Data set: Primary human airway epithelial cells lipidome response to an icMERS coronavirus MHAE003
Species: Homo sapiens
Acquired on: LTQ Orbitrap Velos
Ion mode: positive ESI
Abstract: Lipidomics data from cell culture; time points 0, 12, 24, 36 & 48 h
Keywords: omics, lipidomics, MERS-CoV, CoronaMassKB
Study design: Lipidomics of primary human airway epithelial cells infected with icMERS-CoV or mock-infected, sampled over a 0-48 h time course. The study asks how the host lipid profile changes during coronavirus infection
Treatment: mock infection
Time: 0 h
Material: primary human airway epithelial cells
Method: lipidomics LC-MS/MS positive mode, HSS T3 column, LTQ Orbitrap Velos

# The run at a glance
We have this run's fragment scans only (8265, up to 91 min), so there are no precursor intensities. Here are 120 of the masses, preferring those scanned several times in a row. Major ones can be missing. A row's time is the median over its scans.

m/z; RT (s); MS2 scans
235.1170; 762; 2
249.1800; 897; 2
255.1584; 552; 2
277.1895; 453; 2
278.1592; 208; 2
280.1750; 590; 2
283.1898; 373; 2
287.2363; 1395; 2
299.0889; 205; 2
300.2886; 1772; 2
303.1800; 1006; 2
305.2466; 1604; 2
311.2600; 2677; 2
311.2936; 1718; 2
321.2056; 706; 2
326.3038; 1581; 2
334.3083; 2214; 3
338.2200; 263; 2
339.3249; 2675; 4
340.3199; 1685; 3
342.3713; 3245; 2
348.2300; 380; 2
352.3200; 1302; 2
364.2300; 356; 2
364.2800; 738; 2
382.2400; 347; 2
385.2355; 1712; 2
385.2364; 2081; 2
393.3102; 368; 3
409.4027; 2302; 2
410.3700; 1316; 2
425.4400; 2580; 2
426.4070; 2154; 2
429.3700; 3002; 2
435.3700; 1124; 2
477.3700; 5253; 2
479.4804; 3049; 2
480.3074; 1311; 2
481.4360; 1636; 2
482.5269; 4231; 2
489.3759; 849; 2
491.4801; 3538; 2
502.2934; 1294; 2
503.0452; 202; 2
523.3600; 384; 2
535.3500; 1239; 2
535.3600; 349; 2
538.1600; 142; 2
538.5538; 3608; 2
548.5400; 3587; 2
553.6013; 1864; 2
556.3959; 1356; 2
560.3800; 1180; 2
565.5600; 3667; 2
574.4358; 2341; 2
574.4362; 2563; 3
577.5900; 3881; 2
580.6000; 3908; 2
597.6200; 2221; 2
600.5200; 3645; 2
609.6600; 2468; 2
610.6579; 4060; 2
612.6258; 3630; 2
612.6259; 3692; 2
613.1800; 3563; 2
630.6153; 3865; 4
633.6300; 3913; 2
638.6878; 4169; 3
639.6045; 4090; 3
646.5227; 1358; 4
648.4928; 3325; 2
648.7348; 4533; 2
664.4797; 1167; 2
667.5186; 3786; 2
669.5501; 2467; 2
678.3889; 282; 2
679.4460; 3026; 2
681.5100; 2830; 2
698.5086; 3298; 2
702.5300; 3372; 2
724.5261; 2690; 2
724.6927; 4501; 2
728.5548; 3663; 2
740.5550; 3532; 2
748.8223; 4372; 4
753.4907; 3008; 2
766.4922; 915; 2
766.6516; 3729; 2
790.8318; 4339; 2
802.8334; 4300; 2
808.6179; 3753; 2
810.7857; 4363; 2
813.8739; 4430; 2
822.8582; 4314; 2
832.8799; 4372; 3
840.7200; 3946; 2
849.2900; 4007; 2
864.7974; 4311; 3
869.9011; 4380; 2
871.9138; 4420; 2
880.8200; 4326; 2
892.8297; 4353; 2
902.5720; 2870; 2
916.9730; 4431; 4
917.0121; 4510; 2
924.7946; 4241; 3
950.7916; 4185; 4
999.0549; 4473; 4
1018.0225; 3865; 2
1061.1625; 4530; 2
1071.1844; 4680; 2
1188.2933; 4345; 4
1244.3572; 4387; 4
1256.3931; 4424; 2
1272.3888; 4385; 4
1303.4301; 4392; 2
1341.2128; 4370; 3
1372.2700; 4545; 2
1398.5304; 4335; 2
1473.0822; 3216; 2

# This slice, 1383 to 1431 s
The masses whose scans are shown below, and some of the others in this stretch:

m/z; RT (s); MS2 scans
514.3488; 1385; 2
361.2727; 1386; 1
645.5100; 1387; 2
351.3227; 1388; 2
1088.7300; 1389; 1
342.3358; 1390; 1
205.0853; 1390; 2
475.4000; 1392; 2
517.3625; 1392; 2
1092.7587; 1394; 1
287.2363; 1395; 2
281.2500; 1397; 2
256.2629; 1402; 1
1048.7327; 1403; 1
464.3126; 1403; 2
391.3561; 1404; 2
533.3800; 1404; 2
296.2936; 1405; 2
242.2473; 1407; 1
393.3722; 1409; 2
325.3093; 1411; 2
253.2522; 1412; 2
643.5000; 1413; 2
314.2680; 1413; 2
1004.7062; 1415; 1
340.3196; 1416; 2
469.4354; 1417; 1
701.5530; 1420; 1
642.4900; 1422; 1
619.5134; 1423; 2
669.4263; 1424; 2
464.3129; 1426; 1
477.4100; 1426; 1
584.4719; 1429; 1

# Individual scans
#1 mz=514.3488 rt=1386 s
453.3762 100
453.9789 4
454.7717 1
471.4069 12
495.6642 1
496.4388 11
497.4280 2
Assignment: Tentative composition C24H53NO8P+. A better scan would help confirm this.

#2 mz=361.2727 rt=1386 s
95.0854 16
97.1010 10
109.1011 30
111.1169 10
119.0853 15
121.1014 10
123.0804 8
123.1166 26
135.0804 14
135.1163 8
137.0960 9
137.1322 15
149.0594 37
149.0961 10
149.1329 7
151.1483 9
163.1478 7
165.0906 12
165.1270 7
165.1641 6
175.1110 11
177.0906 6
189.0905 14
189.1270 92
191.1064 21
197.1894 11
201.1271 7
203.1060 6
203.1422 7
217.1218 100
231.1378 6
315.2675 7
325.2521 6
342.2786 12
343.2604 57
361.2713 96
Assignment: The ion is C23H37O3+.
Assigned peaks: 361.2713 C23H37O3+ (precursor) | 343.2604 C23H35O2+ loss of H2O | 325.2521 C23H33O+ loss of 2 H2O | 315.2675 C22H35O+ loss of CH2O2 | 231.1378 C15H19O2+ | 217.1218 C14H17O2+ | 203.1422 C14H19O+ | 203.1060 C13H15O2+ | 201.1271 C14H17O+ | 197.1894 C13H25O+ | 191.1064 C12H15O2+ | 189.1270 C13H17O+ | 189.0905 C12H13O2+ | 177.0906 C11H13O2+ | 175.1110 C12H15O+ | 165.1641 C12H21+ | 165.1270 C11H17O+ | 165.0906 C10H13O2+ | 163.1478 C12H19+ | 151.1483 C11H19+ | 149.1329 C11H17+ | 149.0961 C10H13O+ | 149.0594 C9H9O2+ | 137.1322 C10H17+ | 137.0960 C9H13O+ | 135.1163 C10H15+ | 135.0804 C9H11O+ | 123.1166 C9H15+ | 123.0804 C8H11O+ | 121.1014 C9H13+ | 119.0853 C9H11+ | 111.1169 C8H15+ | 109.1011 C8H13+ | 97.1010 C7H13+ | 95.0854 C7H11+

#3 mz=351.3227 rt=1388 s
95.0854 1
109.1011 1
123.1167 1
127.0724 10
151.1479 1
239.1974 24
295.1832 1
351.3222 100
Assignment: Ion C19H39N6+, likely [M+H]+ of C19H38N6; structure open.
Assigned peaks: 351.3222 C19H39N6+ (precursor) | 239.1974 C11H23N6+ | 109.1011 C8H13+
Possible structures for C19H38N6 [M+H]+ (probability): 18% CC(C)(C)CC(C)(C)Nc1nc(N)nc(NC(C)(C)CC(C)(C)C)n1 (in silico) | 82% not listed

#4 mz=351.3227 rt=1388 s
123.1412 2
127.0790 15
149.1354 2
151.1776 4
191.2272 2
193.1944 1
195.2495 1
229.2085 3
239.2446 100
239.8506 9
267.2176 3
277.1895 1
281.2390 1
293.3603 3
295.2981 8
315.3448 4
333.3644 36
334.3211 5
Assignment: Tentative composition C19H39N6+. A better scan would help confirm this. Some main peaks are unassigned, so the spectrum may be mixed.

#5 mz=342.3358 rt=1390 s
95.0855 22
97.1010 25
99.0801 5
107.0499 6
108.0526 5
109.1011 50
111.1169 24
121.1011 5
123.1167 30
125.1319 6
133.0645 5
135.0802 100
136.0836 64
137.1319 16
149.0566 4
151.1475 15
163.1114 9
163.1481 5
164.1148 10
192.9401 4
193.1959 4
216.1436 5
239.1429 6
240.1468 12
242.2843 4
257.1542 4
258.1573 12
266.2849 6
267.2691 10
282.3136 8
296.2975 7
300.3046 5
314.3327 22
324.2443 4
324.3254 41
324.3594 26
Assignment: Ion C21H44NO2+, likely [M+H]+ of C21H43NO2; structure open.

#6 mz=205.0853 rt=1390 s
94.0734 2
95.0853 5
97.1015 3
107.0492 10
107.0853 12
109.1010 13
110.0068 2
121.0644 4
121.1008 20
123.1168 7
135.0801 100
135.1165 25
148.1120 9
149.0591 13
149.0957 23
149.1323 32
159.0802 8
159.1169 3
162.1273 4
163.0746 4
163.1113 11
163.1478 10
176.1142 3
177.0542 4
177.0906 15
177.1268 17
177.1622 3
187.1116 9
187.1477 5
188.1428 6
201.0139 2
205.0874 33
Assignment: Tentative composition C12H13O3+.
Assigned peaks: 205.0874 C12H13O3+ (precursor) | 177.0906 C11H13O2+ loss of CO | 177.0542 C10H9O3+ loss of C2H4 | 159.0802 C11H11O+ loss of CH2O2 | 149.0957 C10H13O+ loss of C2O2 | 149.0591 C9H9O2+ loss of C3H4O | 135.0801 C9H11O+ loss of C3H2O2 | 121.1008 C9H13+ loss of C3O3 | 107.0853 C8H11+ loss of C4H2O3 | 107.0492 C7H7O+ loss of C5H6O2

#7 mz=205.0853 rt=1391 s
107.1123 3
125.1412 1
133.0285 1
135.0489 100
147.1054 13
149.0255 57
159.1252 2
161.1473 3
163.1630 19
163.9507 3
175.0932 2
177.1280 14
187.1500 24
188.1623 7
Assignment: Tentative composition C12H13O3+. A better scan would help confirm this. Some main peaks are unassigned, so the spectrum may be mixed.

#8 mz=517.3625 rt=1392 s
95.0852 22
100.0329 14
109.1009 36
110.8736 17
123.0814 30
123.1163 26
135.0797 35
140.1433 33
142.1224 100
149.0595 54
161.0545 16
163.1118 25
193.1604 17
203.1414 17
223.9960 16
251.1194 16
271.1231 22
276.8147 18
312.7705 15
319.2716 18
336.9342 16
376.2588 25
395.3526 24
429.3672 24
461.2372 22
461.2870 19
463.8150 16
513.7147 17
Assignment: Small ions: 163.1118 C11H15O+, 140.1433 C9H18N+, 123.1163 C9H15+, 109.1009 C8H13+, 95.0852 C7H11+. Formula: undetermined. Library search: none.

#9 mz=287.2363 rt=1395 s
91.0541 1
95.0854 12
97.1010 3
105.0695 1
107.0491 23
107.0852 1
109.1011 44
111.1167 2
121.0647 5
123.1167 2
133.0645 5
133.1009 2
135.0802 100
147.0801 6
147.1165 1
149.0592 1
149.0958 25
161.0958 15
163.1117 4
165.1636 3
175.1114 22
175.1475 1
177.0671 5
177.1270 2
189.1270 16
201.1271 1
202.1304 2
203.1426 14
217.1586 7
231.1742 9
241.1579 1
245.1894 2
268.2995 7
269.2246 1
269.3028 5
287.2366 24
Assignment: Ion C20H31O+, likely [M+H]+ of C20H30O; structure open.
Assigned peaks: 287.2366 C20H31O+ (precursor) | 231.1742 C16H23O+ loss of C4H8 | 217.1586 C15H21O+ loss of C5H10 | 203.1426 C14H19O+ loss of C6H12 | 189.1270 C13H17O+ loss of C7H14 | 175.1114 C12H15O+ | 161.0958 C11H13O+ | 149.0958 C10H13O+ | 147.0801 C10H11O+ | 135.0802 C9H11O+ | 133.0645 C9H9O+ | 121.0647 C8H9O+ | 109.1011 C8H13+ | 107.0491 C7H7O+ | 95.0854 C7H11+

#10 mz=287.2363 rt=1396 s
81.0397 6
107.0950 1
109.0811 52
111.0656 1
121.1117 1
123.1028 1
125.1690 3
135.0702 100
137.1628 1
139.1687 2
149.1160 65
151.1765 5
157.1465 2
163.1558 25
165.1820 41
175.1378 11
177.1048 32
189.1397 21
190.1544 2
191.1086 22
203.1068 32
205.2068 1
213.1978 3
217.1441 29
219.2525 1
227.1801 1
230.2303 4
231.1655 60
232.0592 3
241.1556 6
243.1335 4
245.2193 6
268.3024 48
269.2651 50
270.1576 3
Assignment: The ion is C20H31O+. A better scan would help confirm this. Some main peaks are unassigned, so the spectrum may be mixed.

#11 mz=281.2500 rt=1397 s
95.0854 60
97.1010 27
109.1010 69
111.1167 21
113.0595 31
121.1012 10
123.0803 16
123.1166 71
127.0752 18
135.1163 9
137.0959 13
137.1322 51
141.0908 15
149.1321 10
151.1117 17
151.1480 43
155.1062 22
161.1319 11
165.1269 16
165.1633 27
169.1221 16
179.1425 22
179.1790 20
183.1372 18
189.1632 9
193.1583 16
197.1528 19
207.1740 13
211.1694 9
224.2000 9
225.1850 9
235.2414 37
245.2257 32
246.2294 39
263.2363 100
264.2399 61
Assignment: Formula: undetermined. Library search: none.

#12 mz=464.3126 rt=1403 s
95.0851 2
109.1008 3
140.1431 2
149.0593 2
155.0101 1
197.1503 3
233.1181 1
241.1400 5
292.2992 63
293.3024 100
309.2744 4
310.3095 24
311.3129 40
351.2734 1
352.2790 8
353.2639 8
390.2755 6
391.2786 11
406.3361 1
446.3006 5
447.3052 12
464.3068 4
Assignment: The ion is C23H47NO6P+.

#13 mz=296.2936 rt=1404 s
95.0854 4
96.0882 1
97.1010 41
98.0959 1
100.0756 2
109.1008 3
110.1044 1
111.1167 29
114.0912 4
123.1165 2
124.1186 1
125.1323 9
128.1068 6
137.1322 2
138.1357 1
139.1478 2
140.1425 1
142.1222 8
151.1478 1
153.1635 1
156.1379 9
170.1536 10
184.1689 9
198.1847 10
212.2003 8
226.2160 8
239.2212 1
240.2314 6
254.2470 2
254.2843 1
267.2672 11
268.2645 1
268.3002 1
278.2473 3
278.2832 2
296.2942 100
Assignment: Ion C19H38NO+, likely [M+H]+ of C19H37NO; structure open.
Assigned peaks: 296.2942 C19H38NO+ (precursor) | 278.2832 C19H36N+ loss of H2O | 267.2672 C18H35O+ loss of CH3N | 254.2470 C16H32NO+ loss of C3H6 | 240.2314 C15H30NO+ loss of C4H8 | 226.2160 C14H28NO+ loss of C5H10 | 212.2003 C13H26NO+ loss of C6H12 | 198.1847 C12H24NO+ loss of C7H14 | 184.1689 C11H22NO+ | 170.1536 C10H20NO+ | 156.1379 C9H18NO+ | 142.1222 C8H16NO+ | 139.1478 C10H19+ | 137.1322 C10H17+ | 128.1068 C7H14NO+ | 125.1323 C9H17+ | 123.1165 C9H15+ | 114.0912 C6H12NO+ | 111.1167 C8H15+ | 109.1008 C8H13+ | 97.1010 C7H13+ | 95.0854 C7H11+

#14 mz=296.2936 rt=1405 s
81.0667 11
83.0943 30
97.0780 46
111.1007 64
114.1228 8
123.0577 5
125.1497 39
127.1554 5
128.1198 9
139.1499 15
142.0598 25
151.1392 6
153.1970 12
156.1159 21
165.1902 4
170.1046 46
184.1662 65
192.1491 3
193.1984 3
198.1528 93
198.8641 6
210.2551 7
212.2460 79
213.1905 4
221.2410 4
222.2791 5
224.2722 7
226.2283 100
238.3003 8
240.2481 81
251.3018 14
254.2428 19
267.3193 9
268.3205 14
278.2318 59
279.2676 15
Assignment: Tentative composition C19H38NO+. Some main peaks are unassigned, so the spectrum may be mixed.

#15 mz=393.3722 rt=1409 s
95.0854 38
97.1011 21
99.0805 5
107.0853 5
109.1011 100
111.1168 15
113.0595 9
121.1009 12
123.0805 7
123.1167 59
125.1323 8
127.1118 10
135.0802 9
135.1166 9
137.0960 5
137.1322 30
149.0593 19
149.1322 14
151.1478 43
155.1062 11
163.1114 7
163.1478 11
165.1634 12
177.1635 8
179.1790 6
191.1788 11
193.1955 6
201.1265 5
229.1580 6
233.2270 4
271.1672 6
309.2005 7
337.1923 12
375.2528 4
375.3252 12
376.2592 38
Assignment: Tentative composition C26H49O2+.
Assigned peaks: 233.2270 C17H29+ | 193.1955 C14H25+ | 191.1788 C14H23+ | 179.1790 C13H23+ | 177.1635 C13H21+ | 165.1634 C12H21+ | 163.1478 C12H19+ | 163.1114 C11H15O+ | 155.1062 C9H15O2+ | 151.1478 C11H19+ | 149.1322 C11H17+ | 137.1322 C10H17+ | 137.0960 C9H13O+ | 135.1166 C10H15+ | 135.0802 C9H11O+ | 127.1118 C8H15O+ | 125.1323 C9H17+ | 123.1167 C9H15+ | 123.0805 C8H11O+ | 121.1009 C9H13+ | 113.0595 C6H9O2+ | 111.1168 C8H15+ | 109.1011 C8H13+ | 107.0853 C8H11+ | 99.0805 C6H11O+ | 97.1011 C7H13+ | 95.0854 C7H11+

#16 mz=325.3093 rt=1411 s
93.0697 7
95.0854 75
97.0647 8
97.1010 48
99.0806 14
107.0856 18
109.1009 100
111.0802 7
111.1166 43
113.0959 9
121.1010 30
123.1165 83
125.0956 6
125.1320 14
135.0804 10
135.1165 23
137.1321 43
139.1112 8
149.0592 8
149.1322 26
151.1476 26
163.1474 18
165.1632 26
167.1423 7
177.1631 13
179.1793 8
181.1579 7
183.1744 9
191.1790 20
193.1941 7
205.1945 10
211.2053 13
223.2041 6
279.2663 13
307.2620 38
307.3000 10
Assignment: Ion C21H41O2+, likely [M+H]+ of C21H40O2; structure open.
Assigned peaks: 307.3000 C21H39O+ loss of H2O | 279.2663 C19H35O+ loss of C2H6O | 223.2041 C15H27O+ | 211.2053 C14H27O+ | 193.1941 C14H25+ | 183.1744 C12H23O+ | 181.1579 C12H21O+ | 179.1793 C13H23+ | 177.1631 C13H21+ | 167.1423 C11H19O+ | 165.1632 C12H21+ | 163.1474 C12H19+ | 151.1476 C11H19+ | 149.1322 C11H17+ | 139.1112 C9H15O+ | 137.1321 C10H17+ | 135.1165 C10H15+ | 125.1320 C9H17+ | 125.0956 C8H13O+ | 123.1165 C9H15+ | 121.1010 C9H13+ | 113.0959 C7H13O+ | 111.1166 C8H15+ | 111.0802 C7H11O+ | 109.1009 C8H13+ | 107.0856 C8H11+ | 99.0806 C6H11O+ | 97.1010 C7H13+ | 97.0647 C6H9O+ | 95.0854 C7H11+ | 93.0697 C7H9+

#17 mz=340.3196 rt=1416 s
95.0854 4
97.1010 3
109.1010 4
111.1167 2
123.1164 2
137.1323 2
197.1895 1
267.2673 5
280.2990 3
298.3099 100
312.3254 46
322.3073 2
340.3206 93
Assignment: The ion is C21H42NO2+.
Assigned peaks: 340.3206 C21H42NO2+ (precursor) | 312.3254 C20H42NO+ loss of CO | 298.3099 C19H40NO+ loss of C2H2O | 267.2673 C18H35O+ loss of C3H7NO | 109.1010 C8H13+
Possible structures for C21H41NO2 [M+H]+ (probability): 10% N-acetyl-N-methyloctadecanamide, CCCCCCCCCCCCCCCCCC(=O)N(C)C(C)=O | 90% not listed

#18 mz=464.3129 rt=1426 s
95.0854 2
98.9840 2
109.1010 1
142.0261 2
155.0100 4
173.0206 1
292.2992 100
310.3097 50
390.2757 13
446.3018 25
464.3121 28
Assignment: Lipid LPE O-18:2 (C23H46NO6P, [M+H]+); chains and positions are not fixed.
Assigned peaks: 464.3121 C23H47NO6P+ (precursor) | 446.3018 C23H45NO5P+ loss of H2O | 390.2757 C20H41NO4P+ loss of C3H6O2 | 310.3097 C20H40NO+ | 292.2992 C20H38N+ | 155.0100 C3H8O5P+

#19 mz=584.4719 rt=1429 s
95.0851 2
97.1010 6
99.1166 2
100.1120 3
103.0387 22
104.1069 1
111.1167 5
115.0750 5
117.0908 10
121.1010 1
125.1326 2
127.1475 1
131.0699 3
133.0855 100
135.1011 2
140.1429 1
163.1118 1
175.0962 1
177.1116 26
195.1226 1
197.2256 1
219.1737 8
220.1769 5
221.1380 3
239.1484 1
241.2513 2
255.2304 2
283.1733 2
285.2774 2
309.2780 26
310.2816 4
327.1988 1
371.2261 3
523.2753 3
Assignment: Ion C30H66NO9+, likely [M+NH4]+ of C30H62O9; structure open.
Assigned peaks: 309.2780 C20H37O2+ | 219.1737 C15H23O+ | 177.1116 C8H17O4+ | 133.0855 C6H13O3+ | 117.0908 C6H13O2+ | 115.0750 C6H11O2+ | 111.1167 C8H15+ | 103.0387 C4H7O3+ | 97.1010 C7H13+
Possible structures for C30H62O9 [M+NH4]+ (probability): 58% CCCCCCCCCCCCCCOCCOCCOCCOCCOCCOCCOCCOCCO | 42% not listed

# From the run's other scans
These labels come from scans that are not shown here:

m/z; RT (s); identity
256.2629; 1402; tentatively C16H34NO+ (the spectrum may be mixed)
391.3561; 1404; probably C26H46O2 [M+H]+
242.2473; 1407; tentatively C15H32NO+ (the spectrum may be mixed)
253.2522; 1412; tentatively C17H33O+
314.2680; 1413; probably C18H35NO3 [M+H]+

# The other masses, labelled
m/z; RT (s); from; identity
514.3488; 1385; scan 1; tentatively C24H53NO8P+
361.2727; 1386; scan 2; C23H37O3+
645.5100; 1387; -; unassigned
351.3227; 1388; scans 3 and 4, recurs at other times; probably C19H38N6 [M+H]+ (perhaps background, or a peak's tail)
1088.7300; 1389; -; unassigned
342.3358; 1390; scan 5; probably C21H43NO2 [M+H]+
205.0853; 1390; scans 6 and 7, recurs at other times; tentatively C12H13O3+ (perhaps background, or a peak's tail)
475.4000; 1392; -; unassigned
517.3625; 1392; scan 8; unassigned
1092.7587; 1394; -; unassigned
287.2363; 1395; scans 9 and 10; probably C20H30O [M+H]+
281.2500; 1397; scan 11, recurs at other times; unassigned (perhaps background, or a peak's tail)
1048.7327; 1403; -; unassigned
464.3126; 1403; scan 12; probably C23H47NO6P+
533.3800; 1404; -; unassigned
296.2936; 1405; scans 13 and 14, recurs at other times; probably C19H37NO [M+H]+ (perhaps background, or a peak's tail)
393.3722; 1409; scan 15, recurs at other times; tentatively C26H49O2+ (perhaps background, or a peak's tail)
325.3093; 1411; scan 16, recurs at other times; probably C21H40O2 [M+H]+ (perhaps background, or a peak's tail)
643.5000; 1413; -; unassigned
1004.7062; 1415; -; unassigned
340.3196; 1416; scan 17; C21H42NO2+
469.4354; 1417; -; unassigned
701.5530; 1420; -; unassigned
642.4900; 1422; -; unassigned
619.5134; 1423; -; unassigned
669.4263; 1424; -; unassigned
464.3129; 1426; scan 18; LPE O-18:2, C23H46NO6P [M+H]+
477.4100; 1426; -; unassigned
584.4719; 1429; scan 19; probably C30H62O9 [M+NH4]+